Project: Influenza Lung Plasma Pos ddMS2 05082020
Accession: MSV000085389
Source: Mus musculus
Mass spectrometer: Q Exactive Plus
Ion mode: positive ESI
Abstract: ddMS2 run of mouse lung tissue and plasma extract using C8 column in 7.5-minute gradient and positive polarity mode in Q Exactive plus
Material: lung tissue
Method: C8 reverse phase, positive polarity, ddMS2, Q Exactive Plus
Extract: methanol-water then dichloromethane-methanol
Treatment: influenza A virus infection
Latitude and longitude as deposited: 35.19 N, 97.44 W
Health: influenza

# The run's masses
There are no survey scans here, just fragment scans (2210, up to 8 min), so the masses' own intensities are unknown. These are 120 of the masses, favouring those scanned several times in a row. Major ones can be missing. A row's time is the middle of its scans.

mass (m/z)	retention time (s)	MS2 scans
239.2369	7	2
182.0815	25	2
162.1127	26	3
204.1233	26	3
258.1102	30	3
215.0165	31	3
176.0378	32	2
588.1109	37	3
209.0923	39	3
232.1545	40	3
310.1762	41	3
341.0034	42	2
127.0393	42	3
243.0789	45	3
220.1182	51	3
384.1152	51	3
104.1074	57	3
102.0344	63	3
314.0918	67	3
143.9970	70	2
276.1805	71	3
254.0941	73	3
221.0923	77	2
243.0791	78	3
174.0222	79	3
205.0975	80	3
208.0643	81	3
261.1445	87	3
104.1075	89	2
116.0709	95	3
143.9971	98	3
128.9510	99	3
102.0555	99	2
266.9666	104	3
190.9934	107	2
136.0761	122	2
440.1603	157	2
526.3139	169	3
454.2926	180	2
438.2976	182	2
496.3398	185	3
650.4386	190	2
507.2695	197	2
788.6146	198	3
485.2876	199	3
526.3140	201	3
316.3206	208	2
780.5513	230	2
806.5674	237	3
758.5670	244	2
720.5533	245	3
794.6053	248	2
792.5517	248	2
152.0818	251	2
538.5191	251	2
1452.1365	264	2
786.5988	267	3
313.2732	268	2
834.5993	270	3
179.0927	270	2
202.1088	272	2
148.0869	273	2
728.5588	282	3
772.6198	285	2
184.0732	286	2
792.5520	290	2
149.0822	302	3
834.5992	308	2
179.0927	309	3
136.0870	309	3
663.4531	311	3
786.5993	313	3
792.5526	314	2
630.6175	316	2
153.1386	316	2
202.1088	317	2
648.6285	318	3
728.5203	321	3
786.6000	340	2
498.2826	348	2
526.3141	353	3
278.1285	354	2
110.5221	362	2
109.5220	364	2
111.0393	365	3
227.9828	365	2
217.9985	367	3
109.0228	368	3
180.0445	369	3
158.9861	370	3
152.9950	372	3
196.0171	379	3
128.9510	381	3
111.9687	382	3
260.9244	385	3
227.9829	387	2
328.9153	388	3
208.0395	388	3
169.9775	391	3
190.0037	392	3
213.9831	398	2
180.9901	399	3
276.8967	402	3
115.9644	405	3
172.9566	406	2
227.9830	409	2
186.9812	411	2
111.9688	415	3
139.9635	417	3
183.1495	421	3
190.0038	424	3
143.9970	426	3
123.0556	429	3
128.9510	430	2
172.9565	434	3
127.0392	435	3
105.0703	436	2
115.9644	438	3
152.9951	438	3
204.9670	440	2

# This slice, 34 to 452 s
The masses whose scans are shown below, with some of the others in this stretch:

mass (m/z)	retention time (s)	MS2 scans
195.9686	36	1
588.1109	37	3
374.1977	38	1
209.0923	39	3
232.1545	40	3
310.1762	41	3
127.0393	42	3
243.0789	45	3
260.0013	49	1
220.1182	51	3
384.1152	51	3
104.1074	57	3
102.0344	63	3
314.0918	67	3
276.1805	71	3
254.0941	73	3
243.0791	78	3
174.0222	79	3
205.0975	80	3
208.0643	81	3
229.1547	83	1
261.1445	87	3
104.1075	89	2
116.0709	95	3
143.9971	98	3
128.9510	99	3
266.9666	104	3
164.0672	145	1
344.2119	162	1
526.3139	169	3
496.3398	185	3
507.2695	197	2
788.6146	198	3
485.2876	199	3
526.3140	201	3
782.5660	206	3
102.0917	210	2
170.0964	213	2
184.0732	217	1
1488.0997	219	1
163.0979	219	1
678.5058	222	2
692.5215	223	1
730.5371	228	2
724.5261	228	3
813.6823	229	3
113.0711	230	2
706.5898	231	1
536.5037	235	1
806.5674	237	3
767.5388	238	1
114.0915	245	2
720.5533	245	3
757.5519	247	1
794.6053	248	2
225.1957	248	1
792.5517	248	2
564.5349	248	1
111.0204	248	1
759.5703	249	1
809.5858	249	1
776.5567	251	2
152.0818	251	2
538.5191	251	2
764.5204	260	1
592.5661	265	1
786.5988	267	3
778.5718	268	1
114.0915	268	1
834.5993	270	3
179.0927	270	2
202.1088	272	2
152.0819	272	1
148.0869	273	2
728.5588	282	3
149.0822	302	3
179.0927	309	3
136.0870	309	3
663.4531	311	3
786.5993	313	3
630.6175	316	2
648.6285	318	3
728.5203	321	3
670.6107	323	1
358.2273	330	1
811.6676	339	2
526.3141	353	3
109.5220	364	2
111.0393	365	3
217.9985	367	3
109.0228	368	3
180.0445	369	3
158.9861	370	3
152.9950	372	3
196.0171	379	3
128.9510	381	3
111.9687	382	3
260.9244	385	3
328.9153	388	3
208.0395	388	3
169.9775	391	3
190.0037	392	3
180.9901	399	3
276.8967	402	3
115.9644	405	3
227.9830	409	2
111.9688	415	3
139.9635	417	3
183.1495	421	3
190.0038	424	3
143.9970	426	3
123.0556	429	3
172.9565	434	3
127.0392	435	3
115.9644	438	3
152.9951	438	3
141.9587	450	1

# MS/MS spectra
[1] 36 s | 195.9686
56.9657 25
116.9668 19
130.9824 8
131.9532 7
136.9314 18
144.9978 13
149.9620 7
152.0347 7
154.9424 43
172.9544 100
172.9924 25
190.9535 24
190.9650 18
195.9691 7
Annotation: Likely inorganic or metal-containing ion. (p = 0.80)

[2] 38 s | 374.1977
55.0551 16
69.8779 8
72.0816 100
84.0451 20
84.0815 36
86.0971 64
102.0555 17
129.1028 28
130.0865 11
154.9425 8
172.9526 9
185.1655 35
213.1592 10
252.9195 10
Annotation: By mass alone: 102.0555 C4H8NO2+, 86.0971 C5H12N+, 84.0815 C5H10N+, 84.0451 C4H6NO+, 72.0816 C4H10N+, 55.0551 C4H7+. Often a marker: 86.0971 (leucine or isoleucine immonium), 84.0815 (lysine or pipecolate immonium), 84.0451 (glutamate or glutamine fragment); isomers are possible. Formula: undetermined. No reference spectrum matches.

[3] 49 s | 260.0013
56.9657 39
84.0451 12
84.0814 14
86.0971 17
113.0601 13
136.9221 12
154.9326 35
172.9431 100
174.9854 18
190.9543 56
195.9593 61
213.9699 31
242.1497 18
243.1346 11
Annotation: Likely inorganic or metal-containing ion. (p = 0.80)

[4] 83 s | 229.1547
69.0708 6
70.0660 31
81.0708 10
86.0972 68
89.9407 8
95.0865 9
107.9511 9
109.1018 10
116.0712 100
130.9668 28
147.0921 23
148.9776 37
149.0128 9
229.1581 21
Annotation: Tentatively H-Ile-Pro-OH, CCC(C)C(N)C(=O)N1CCCC1C(=O)O or a related isomer (C11H20N2O3, [M+H]+). (p = 0.56). Class: Carboxylic acids and derivatives.
Assigned peaks:
- 69.0708: C5H9+
- 70.0660: C4H8N+
- 81.0708: C6H9+
- 86.0972: C5H12N+
- 95.0865: C7H11+
- 109.1018: C8H13+
- 116.0712: C5H10NO2+
- 147.0921: C9H11N2+
- 229.1581: precursor
Chance of each structure for C11H20N2O3 [M+H]+:
- H-Ile-Pro-OH, CCC(C)C(N)C(=O)N1CCCC1C(=O)O 0.24
- Leucylproline, CC(C)CC(N)C(=O)N1CCCC1C(=O)O 0.14
- something else 0.62

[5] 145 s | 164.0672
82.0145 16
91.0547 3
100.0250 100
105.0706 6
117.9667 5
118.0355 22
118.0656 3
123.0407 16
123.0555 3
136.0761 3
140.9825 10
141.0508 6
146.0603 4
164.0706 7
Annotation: Reads as magnesium adduct ion (MgC6H10N3O+). (p = 0.56)

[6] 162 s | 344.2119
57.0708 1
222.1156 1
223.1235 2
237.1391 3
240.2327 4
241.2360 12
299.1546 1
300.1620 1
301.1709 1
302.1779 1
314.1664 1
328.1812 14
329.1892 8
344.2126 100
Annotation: Tentative composition C23H26N3+. (p = 0.63).
Assigned peaks:
- 57.0708: C4H9+
- 223.1235: C15H15N2+
- 237.1391: C16H17N2+
- 301.1709: C21H21N2+ (C2H5N lost)
- 314.1664: C21H20N3+ (C2H6 lost)
- 328.1812: C22H22N3+ (CH4 lost)
- 329.1892: C22H23N3+•
- 344.2126: precursor
Chance of each structure for C23H25N3 [M+H]+:
- Methyl violet 2B free base, CN(C)c1ccc(C(=C2C=CC(=N)C=C2)c2ccc(N(C)C)cc2)cc1 0.36
- CN=C1C=CC(=C(c2ccc(NC)cc2)c2ccc(N(C)C)cc2)C=C1 0.10
- CC1=CC(=C(c2ccc(N(C)C)cc2)c2ccc(N)c(C)c2)C=CC1=N (in silico) 0.03
- something else 0.51

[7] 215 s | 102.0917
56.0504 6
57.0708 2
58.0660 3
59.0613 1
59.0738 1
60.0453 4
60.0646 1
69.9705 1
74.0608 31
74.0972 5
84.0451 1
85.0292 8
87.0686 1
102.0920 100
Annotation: Composition C5H12NO+; not identified further. (p = 1.00).
Assigned peaks:
- 56.0504: C3H6N+ (C2H6O lost)
- 57.0708: C4H9+ (CH3NO lost)
- 58.0660: C3H8N+ (C2H4O lost)
- 60.0453: C2H6NO+ (C3H6 lost)
- 74.0608: C3H8NO+ (C2H4 lost)
- 74.0972: C4H12N+ (CO lost)
- 102.0920: precursor

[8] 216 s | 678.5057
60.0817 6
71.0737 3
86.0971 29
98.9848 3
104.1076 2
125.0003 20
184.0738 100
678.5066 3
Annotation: phosphatidylcholine; PC 28:0; C36H72NO8P; [M+H]+.
Assigned peaks:
- 60.0817: C3H10N+
- 86.0971: C5H12N+
- 125.0003: C2H6O4P+
- 184.0738: C5H15NO4P+
- 678.5066: precursor

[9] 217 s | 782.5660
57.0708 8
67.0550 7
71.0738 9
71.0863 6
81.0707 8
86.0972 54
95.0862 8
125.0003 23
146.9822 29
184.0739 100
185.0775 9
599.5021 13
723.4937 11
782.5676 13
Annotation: Composition C42H82NNaO8P+; not identified further. (p = 0.95).
Assigned peaks:
- 57.0708: C4H9+
- 67.0550: C5H7+
- 71.0863: C5H11+
- 81.0707: C6H9+
- 86.0972: C5H12N+
- 95.0862: C7H11+
- 146.9822: C2H5NaO4P+
- 599.5021: C37H68NaO4+
- 782.5676: precursor

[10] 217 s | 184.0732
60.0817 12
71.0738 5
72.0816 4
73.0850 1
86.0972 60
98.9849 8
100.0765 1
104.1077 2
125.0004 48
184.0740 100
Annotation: Composition C5H15NO4P+; not identified further. May be an in-source fragment. (p = 1.00).
Assigned peaks:
- 60.0817: C3H10N+
- 72.0816: C4H10N+
- 86.0972: C5H12N+ (H3PO4 lost)
- 98.9849: H4O4P+ (C5H11N lost)
- 125.0004: C2H6O4P+ (C3H9N lost)
- 184.0740: precursor

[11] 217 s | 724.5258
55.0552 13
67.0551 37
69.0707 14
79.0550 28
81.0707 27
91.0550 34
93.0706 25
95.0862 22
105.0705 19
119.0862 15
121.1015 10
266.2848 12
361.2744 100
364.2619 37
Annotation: Composition C41H75NO7P+; not identified further. (p = 1.00).
Assigned peaks:
- 55.0552: C4H7+
- 67.0551: C5H7+
- 69.0707: C5H9+
- 79.0550: C6H7+
- 81.0707: C6H9+
- 91.0550: C7H7+
- 93.0706: C7H9+
- 95.0862: C7H11+
- 105.0705: C8H9+
- 119.0862: C9H11+
- 121.1015: C9H13+
- 266.2848: C18H36N+
- 361.2744: C23H37O3+
- 364.2619: C18H39NO4P+

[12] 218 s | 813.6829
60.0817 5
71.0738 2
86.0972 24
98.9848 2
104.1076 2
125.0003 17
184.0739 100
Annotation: Level 3: SM 42:2;O2 | C47H93N2O6P | [M+H]+.
Assigned peaks:
- 60.0817: C3H10N+
- 86.0972: C5H12N+
- 125.0003: C2H6O4P+
- 184.0739: C5H15NO4P+

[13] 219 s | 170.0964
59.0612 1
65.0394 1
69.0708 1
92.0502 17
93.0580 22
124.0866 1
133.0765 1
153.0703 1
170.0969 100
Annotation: Composition C12H12N+; not identified further. (p = 1.00).
Assigned peaks:
- 65.0394: C5H5+
- 92.0502: C6H6N+ (C6H6 lost)
- 93.0580: C6H7N+•
- 153.0703: C12H9+ (NH3 lost)
- 170.0969: precursor

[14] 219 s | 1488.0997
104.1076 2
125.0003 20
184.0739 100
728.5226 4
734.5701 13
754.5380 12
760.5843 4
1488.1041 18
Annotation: Tentative composition C82H157N2O16P2+.
Assigned peaks:
- 125.0003: C2H6O4P+
- 184.0739: C5H15NO4P+
- 1488.1041: precursor

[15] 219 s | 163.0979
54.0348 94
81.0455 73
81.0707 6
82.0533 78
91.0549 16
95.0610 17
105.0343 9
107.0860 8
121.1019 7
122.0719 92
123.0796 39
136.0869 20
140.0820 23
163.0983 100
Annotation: Composition C8H11N4+; not identified further. (p = 1.00).
Assigned peaks:
- 54.0348: C3H4N+
- 81.0455: C4H5N2+ (C4H6N2 lost)
- 81.0707: C6H9+ (C2H2N4 lost)
- 95.0610: C5H7N2+ (C3H4N2 lost)
- 122.0719: C6H8N3+ (C2H3N lost)
- 123.0796: C6H9N3+•
- 136.0869: C7H10N3+ (HCN lost)
- 163.0983: precursor

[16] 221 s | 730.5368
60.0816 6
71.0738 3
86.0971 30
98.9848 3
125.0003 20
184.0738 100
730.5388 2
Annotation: Level 3: PC 32:2 | C40H76NO8P | [M+H]+. Only the total of carbons and double bonds is known.
Assigned peaks:
- 60.0816: C3H10N+
- 86.0971: C5H12N+
- 125.0003: C2H6O4P+
- 184.0738: C5H15NO4P+
- 730.5388: precursor

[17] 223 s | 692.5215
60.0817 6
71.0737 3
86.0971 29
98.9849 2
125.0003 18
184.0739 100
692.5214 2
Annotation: Lipid: PC 29:0 (C37H74NO8P, [M+H]+).
Assigned peaks:
- 60.0817: C3H10N+
- 86.0971: C5H12N+
- 125.0003: C2H6O4P+
- 184.0739: C5H15NO4P+
- 692.5214: precursor

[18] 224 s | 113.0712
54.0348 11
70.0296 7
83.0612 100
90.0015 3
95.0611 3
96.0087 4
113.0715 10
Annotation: Composition C5H9N2O+; not identified further. (p = 1.00).
Assigned peaks:
- 54.0348: C3H4N+ (C2H5NO lost)
- 70.0296: C3H4NO+ (C2H5N lost)
- 83.0612: C4H7N2+ (CH2O lost)
- 113.0715: precursor
Chance of each structure for C5H8N2O [M+H]+:
- 2H-pyrimidin-1-ylmethanol, OCN1C=CC=NC1 0.24
- N#CCCN1COC1 (in silico) 0.03
- something else 0.73

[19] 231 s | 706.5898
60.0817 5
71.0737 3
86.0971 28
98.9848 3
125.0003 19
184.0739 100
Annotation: By mass alone: 86.0971 C5H12N+, 60.0817 C3H10N+. Candidate ion formulas, none certain: C43H81NO4P+, score 0.35. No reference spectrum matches.

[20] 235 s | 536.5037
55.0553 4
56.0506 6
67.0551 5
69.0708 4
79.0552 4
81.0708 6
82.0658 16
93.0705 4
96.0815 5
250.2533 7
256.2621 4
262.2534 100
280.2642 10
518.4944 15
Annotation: Tentatively the lipid Cer 34:2;O2 (C34H65NO3, [M+H]+). (p = 0.51).
Assigned peaks:
- 55.0553: C4H7+
- 56.0506: C3H6N+
- 67.0551: C5H7+
- 79.0552: C6H7+
- 81.0708: C6H9+
- 82.0658: C5H8N+
- 93.0705: C7H9+
- 96.0815: C6H10N+
- 250.2533: C17H32N+
- 262.2534: C18H32N+
- 280.2642: C18H34NO+
- 518.4944: C34H64NO2+ (H2O lost)

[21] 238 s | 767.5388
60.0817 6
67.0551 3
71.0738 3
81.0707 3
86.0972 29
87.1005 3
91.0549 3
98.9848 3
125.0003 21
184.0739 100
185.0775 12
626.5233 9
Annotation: Tentative composition C43H77NO8P+. What was isolated is the M+1 isotope of that ion. (p = 0.78)

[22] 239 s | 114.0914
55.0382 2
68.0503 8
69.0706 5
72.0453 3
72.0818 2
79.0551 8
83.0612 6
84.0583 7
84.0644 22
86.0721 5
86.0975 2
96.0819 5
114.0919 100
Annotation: Composition C6H12NO+; not identified further. (p = 1.00).
Assigned peaks:
- 68.0503: C4H6N+ (C2H6O lost)
- 69.0706: C5H9+ (CH3NO lost)
- 72.0453: C3H6NO+ (C3H6 lost)
- 72.0818: C4H10N+ (C2H2O lost)
- 79.0551: C6H7+ (H2O + NH3 lost)
- 86.0975: C5H12N+ (CO lost)
- 96.0819: C6H10N+ (H2O lost)
- 114.0919: precursor

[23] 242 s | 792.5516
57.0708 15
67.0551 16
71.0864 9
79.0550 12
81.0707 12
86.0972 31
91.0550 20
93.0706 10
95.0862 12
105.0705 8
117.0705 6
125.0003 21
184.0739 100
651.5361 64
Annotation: Tentative composition C45H79NO8P+. (p = 0.85).
Assigned peaks:
- 57.0708: C4H9+
- 67.0551: C5H7+
- 71.0864: C5H11+
- 79.0550: C6H7+
- 81.0707: C6H9+
- 86.0972: C5H12N+
- 91.0550: C7H7+
- 93.0706: C7H9+
- 95.0862: C7H11+
- 105.0705: C8H9+
- 117.0705: C9H9+
- 125.0003: C2H6O4P+
- 184.0739: C5H15NO4P+

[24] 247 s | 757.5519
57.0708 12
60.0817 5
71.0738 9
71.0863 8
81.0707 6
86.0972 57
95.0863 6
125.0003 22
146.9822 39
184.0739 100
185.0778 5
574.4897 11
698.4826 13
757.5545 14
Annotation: Mass differences fit C3H9N to 698.4826. By mass alone: 95.0863 C7H11+, 86.0972 C5H12N+, 81.0707 C6H9+, 71.0863 C5H11+, 60.0817 C3H10N+, 57.0708 C4H9+. Formula: undetermined. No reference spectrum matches.

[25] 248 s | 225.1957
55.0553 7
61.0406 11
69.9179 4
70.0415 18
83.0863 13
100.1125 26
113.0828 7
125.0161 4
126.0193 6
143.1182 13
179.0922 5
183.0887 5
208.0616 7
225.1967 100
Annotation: Likely Dicyclohexylurea, O=C(NC1CCCCC1)NC1CCCCC1 or a close isomer (C13H24N2O, [M+H]+). (p = 0.72).
Assigned peaks:
- 55.0553: C4H7+
- 83.0863: C6H11+
- 100.1125: C6H14N+
- 143.1182: C7H15N2O+ (C6H10 lost)
- 225.1967: precursor
Chance of each structure for C13H24N2O [M+H]+:
- Dicyclohexylurea, O=C(NC1CCCCC1)NC1CCCCC1 0.45
- 1-cyclohexyl-3-(cyclopentylmethyl)urea, O=C(NCC1CCCC1)NC1CCCCC1 0.05
- 1-cyclohexyl-3-(3-methylcyclopentyl)urea, CC1CCC(NC(=O)NC2CCCCC2)C1 0.03
- something else 0.47

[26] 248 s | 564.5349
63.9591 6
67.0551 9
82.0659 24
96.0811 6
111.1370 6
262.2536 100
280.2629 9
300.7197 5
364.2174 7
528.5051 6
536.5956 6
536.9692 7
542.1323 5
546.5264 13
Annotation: Tentatively the lipid Cer 36:2;O2 (C36H69NO3, [M+H]+). A better scan would help confirm this. (p = 0.50).
Assigned peaks:
- 67.0551: C5H7+
- 82.0659: C5H8N+
- 96.0811: C6H10N+
- 262.2536: C18H32N+
- 546.5264: C36H68NO2+ (H2O lost)

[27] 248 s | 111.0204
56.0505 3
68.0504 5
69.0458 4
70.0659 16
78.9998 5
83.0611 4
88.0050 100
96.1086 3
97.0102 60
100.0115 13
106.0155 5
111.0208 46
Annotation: Formula: undetermined. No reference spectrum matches.

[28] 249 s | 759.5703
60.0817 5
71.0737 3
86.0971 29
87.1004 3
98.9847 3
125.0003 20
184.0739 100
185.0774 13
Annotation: By mass alone: 86.0971 C5H12N+, 60.0817 C3H10N+. Formula: undetermined. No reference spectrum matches.

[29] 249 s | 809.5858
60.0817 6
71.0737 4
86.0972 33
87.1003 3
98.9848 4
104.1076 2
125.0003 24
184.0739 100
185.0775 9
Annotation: By mass alone: 86.0972 C5H12N+, 60.0817 C3H10N+. Formula: undetermined. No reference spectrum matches.

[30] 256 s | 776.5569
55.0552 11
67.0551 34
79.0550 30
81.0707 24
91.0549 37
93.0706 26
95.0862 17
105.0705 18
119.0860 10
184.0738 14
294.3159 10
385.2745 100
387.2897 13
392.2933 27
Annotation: Tentative composition C45H79NO7P+. (p = 0.85).
Assigned peaks:
- 55.0552: C4H7+
- 67.0551: C5H7+
- 79.0550: C6H7+
- 81.0707: C6H9+
- 91.0549: C7H7+
- 93.0706: C7H9+
- 95.0862: C7H11+
- 105.0705: C8H9+
- 119.0860: C9H11+
- 184.0738: C5H15NO4P+
- 294.3159: C20H40N+
- 392.2933: C20H43NO4P+

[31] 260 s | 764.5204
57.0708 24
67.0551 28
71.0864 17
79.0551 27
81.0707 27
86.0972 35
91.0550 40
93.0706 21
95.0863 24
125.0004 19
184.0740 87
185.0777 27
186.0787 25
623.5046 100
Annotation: Tentative composition C43H75NO8P+. (p = 0.76).
Assigned peaks:
- 57.0708: C4H9+
- 67.0551: C5H7+
- 71.0864: C5H11+
- 79.0551: C6H7+
- 81.0707: C6H9+
- 86.0972: C5H12N+
- 91.0550: C7H7+
- 93.0706: C7H9+
- 95.0863: C7H11+
- 125.0004: C2H6O4P+
- 184.0740: C5H15NO4P+

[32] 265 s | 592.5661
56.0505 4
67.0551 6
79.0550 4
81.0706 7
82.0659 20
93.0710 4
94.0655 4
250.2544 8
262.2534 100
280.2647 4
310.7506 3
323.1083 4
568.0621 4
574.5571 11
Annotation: Tentatively the lipid Cer 38:2;O2 (C38H73NO3, [M+H]+). (p = 0.61).
Assigned peaks:
- 67.0551: C5H7+
- 81.0706: C6H9+
- 82.0659: C5H8N+
- 94.0655: C6H8N+
- 250.2544: C17H32N+
- 262.2534: C18H32N+
- 280.2647: C18H34NO+
- 574.5571: C38H72NO2+ (H2O lost)

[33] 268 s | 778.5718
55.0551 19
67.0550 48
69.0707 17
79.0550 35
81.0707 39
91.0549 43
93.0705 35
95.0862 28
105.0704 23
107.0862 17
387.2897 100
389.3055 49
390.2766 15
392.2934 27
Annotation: Composition C45H81NO7P+; not identified further. (p = 1.00).
Assigned peaks:
- 55.0551: C4H7+
- 67.0550: C5H7+
- 69.0707: C5H9+
- 79.0550: C6H7+
- 81.0707: C6H9+
- 91.0549: C7H7+
- 93.0705: C7H9+
- 95.0862: C7H11+
- 105.0704: C8H9+
- 107.0862: C8H11+
- 389.3055: C25H41O3+
- 392.2934: C20H43NO4P+

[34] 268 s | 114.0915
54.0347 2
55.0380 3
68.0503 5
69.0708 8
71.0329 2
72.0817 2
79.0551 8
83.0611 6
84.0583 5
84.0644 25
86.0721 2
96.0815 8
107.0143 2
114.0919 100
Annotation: Composition C6H12NO+; not identified further.

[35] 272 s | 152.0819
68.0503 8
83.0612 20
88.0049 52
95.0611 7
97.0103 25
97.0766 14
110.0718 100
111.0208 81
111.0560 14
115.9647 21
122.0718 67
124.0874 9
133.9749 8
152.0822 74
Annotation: Composition C7H10N3O+; not identified further. A better scan would help confirm this. (p = 0.97).
Assigned peaks:
- 68.0503: C4H6N+ (C3H4N2O lost)
- 83.0612: C4H7N2+ (C3H3NO lost)
- 95.0611: C5H7N2+ (C2H3NO lost)
- 97.0766: C5H9N2+ (C2HNO lost)
- 110.0718: C5H8N3+ (C2H2O lost)
- 111.0560: C5H7N2O+ (C2H3N lost)
- 122.0718: C6H8N3+ (CH2O lost)
- 124.0874: C6H10N3+ (CO lost)
- 152.0822: precursor

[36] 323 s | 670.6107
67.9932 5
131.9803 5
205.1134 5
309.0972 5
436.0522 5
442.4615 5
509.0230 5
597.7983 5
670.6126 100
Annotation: Composition C42H81NNaO3+; not identified further. Another ion of the same compound would help confirm this.

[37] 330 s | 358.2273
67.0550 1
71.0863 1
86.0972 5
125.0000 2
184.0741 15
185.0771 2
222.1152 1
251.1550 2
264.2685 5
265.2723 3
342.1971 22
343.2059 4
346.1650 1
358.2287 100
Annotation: By mass alone: 86.0972 C5H12N+, 71.0863 C5H11+, 67.0550 C5H7+. Formula: undetermined. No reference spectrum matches.

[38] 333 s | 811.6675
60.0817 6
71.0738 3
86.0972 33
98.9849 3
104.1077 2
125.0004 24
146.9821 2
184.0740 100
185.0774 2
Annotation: Likely the lipid SM 42:3;O2 (C47H91N2O6P, [M+H]+). (p = 0.78).
Assigned peaks:
- 60.0817: C3H10N+
- 86.0972: C5H12N+
- 125.0004: C2H6O4P+
- 184.0740: C5H15NO4P+

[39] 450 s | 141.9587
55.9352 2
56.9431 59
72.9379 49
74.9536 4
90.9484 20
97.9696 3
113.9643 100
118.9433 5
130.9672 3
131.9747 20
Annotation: Likely inorganic or metal-containing ion. (p = 0.80)

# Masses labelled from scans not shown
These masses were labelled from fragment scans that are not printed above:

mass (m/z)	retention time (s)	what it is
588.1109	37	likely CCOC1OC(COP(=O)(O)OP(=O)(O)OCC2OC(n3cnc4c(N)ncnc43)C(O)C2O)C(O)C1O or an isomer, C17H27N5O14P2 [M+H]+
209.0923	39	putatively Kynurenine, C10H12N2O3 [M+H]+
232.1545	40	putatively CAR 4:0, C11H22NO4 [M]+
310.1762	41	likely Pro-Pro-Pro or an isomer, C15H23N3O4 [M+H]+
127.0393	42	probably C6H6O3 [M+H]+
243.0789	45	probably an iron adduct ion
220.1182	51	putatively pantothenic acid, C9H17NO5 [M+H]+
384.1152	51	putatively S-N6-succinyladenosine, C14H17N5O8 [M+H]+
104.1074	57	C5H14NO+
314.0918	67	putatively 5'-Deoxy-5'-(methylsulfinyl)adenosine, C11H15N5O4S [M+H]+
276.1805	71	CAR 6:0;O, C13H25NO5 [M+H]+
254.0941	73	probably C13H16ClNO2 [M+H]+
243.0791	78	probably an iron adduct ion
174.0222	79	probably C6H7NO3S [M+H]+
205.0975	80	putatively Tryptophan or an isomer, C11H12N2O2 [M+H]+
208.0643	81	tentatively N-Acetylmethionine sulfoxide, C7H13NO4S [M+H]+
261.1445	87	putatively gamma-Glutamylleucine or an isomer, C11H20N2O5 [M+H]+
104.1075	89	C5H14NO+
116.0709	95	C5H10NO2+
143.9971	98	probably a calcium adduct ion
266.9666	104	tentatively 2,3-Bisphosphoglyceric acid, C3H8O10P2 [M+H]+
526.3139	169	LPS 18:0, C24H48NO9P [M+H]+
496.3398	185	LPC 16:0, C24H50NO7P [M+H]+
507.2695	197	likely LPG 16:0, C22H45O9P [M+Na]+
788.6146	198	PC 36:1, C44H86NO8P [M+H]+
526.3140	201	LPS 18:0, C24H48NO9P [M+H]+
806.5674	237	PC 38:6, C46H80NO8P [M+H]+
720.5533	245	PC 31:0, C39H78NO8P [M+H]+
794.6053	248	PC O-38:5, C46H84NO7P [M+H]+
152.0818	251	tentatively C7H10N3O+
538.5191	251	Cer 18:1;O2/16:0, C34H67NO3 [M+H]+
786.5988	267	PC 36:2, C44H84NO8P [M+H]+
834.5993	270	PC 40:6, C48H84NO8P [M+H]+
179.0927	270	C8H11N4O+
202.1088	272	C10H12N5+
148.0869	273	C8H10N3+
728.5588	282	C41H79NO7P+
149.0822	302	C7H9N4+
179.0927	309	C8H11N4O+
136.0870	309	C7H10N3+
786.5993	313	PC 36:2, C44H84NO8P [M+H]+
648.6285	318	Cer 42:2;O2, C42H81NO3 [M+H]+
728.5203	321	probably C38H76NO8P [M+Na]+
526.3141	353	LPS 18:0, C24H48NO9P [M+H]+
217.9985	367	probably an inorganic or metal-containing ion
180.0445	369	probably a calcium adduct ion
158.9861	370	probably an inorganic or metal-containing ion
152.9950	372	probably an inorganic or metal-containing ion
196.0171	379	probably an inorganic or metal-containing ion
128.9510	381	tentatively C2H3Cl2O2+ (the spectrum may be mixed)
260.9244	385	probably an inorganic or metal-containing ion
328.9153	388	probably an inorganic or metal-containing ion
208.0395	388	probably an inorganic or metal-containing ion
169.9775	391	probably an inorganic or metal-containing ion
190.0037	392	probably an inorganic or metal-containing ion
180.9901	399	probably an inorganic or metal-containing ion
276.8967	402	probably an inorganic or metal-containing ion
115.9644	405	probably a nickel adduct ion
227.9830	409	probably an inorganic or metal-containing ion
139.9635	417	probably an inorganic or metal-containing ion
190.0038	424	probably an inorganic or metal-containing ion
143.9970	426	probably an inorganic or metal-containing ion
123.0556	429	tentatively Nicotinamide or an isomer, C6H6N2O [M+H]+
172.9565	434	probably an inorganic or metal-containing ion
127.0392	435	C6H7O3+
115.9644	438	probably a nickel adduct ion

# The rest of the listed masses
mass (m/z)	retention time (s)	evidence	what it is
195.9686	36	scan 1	probably an inorganic or metal-containing ion
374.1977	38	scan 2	unknown
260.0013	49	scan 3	probably an inorganic or metal-containing ion
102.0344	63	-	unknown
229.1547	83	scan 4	tentatively H-Ile-Pro-OH or an isomer, C11H20N2O3 [M+H]+
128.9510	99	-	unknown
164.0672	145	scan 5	probably a magnesium adduct ion
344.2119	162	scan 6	tentatively C23H26N3+
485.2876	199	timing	probably [M+H]+ of the molecule that gives 507.2695 (likely LPG 16:0)
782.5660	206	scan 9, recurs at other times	C42H82NNaO8P+ (perhaps background, or a peak's tail)
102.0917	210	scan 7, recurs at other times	C5H12NO+ (perhaps background, or a peak's tail)
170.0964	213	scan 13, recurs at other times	C12H12N+ (perhaps background, or a peak's tail)
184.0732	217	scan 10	C5H15NO4P+
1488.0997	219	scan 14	tentatively C82H157N2O16P2+
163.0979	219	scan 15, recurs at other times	C8H11N4+ (perhaps background, or a peak's tail)
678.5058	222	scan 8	PC 28:0, C36H72NO8P [M+H]+
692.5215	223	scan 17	PC 29:0, C37H74NO8P [M+H]+
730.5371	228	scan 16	PC 32:2, C40H76NO8P [M+H]+
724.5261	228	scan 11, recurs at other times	C41H75NO7P+ (perhaps background, or a peak's tail)
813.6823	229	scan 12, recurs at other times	SM 42:2;O2, C47H93N2O6P [M+H]+ (perhaps background, or a peak's tail)
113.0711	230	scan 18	C5H9N2O+
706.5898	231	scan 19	unknown
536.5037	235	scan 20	tentatively Cer 34:2;O2, C34H65NO3 [M+H]+
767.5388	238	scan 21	perhaps an isotope peak of C43H77NO8P+
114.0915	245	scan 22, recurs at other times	C6H12NO+ (perhaps background, or a peak's tail)
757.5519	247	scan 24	unknown
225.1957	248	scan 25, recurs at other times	likely Dicyclohexylurea or an isomer, C13H24N2O [M+H]+, usually a lab contaminant (perhaps background, or a peak's tail)
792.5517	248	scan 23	tentatively C45H79NO8P+
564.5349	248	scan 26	tentatively Cer 36:2;O2, C36H69NO3 [M+H]+
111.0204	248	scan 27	unknown
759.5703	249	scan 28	unknown
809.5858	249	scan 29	unknown
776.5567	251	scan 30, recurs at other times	tentatively C45H79NO7P+ (perhaps background, or a peak's tail)
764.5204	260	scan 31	tentatively C43H75NO8P+
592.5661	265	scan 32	tentatively Cer 38:2;O2, C38H73NO3 [M+H]+
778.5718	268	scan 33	C45H81NO7P+
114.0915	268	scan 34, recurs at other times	probably C6H12NO+ (perhaps background, or a peak's tail)
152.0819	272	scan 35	probably C7H10N3O+
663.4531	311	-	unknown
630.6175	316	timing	probably [M+H-H2O]+ of the molecule that gives 648.6285 (Cer 42:2;O2)
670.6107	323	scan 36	probably C42H81NNaO3+
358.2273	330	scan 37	unknown
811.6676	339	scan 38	likely SM 42:3;O2, C47H91N2O6P [M+H]+
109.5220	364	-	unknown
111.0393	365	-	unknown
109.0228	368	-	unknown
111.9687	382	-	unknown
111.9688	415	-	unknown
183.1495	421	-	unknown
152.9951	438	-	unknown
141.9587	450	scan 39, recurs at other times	probably an inorganic or metal-containing ion (perhaps background, or a peak's tail)

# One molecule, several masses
- At 197 s, 2 masses probably come from one molecule, likely LPG 16:0 (C22H45O9P): 507.2695 [M+Na]+ and 485.2876 [M+H]+.
- At 318 s, 2 masses probably come from one molecule, Cer 42:2;O2 (C42H81NO3): 648.6285 [M+H]+ and 630.6175 [M+H-H2O]+.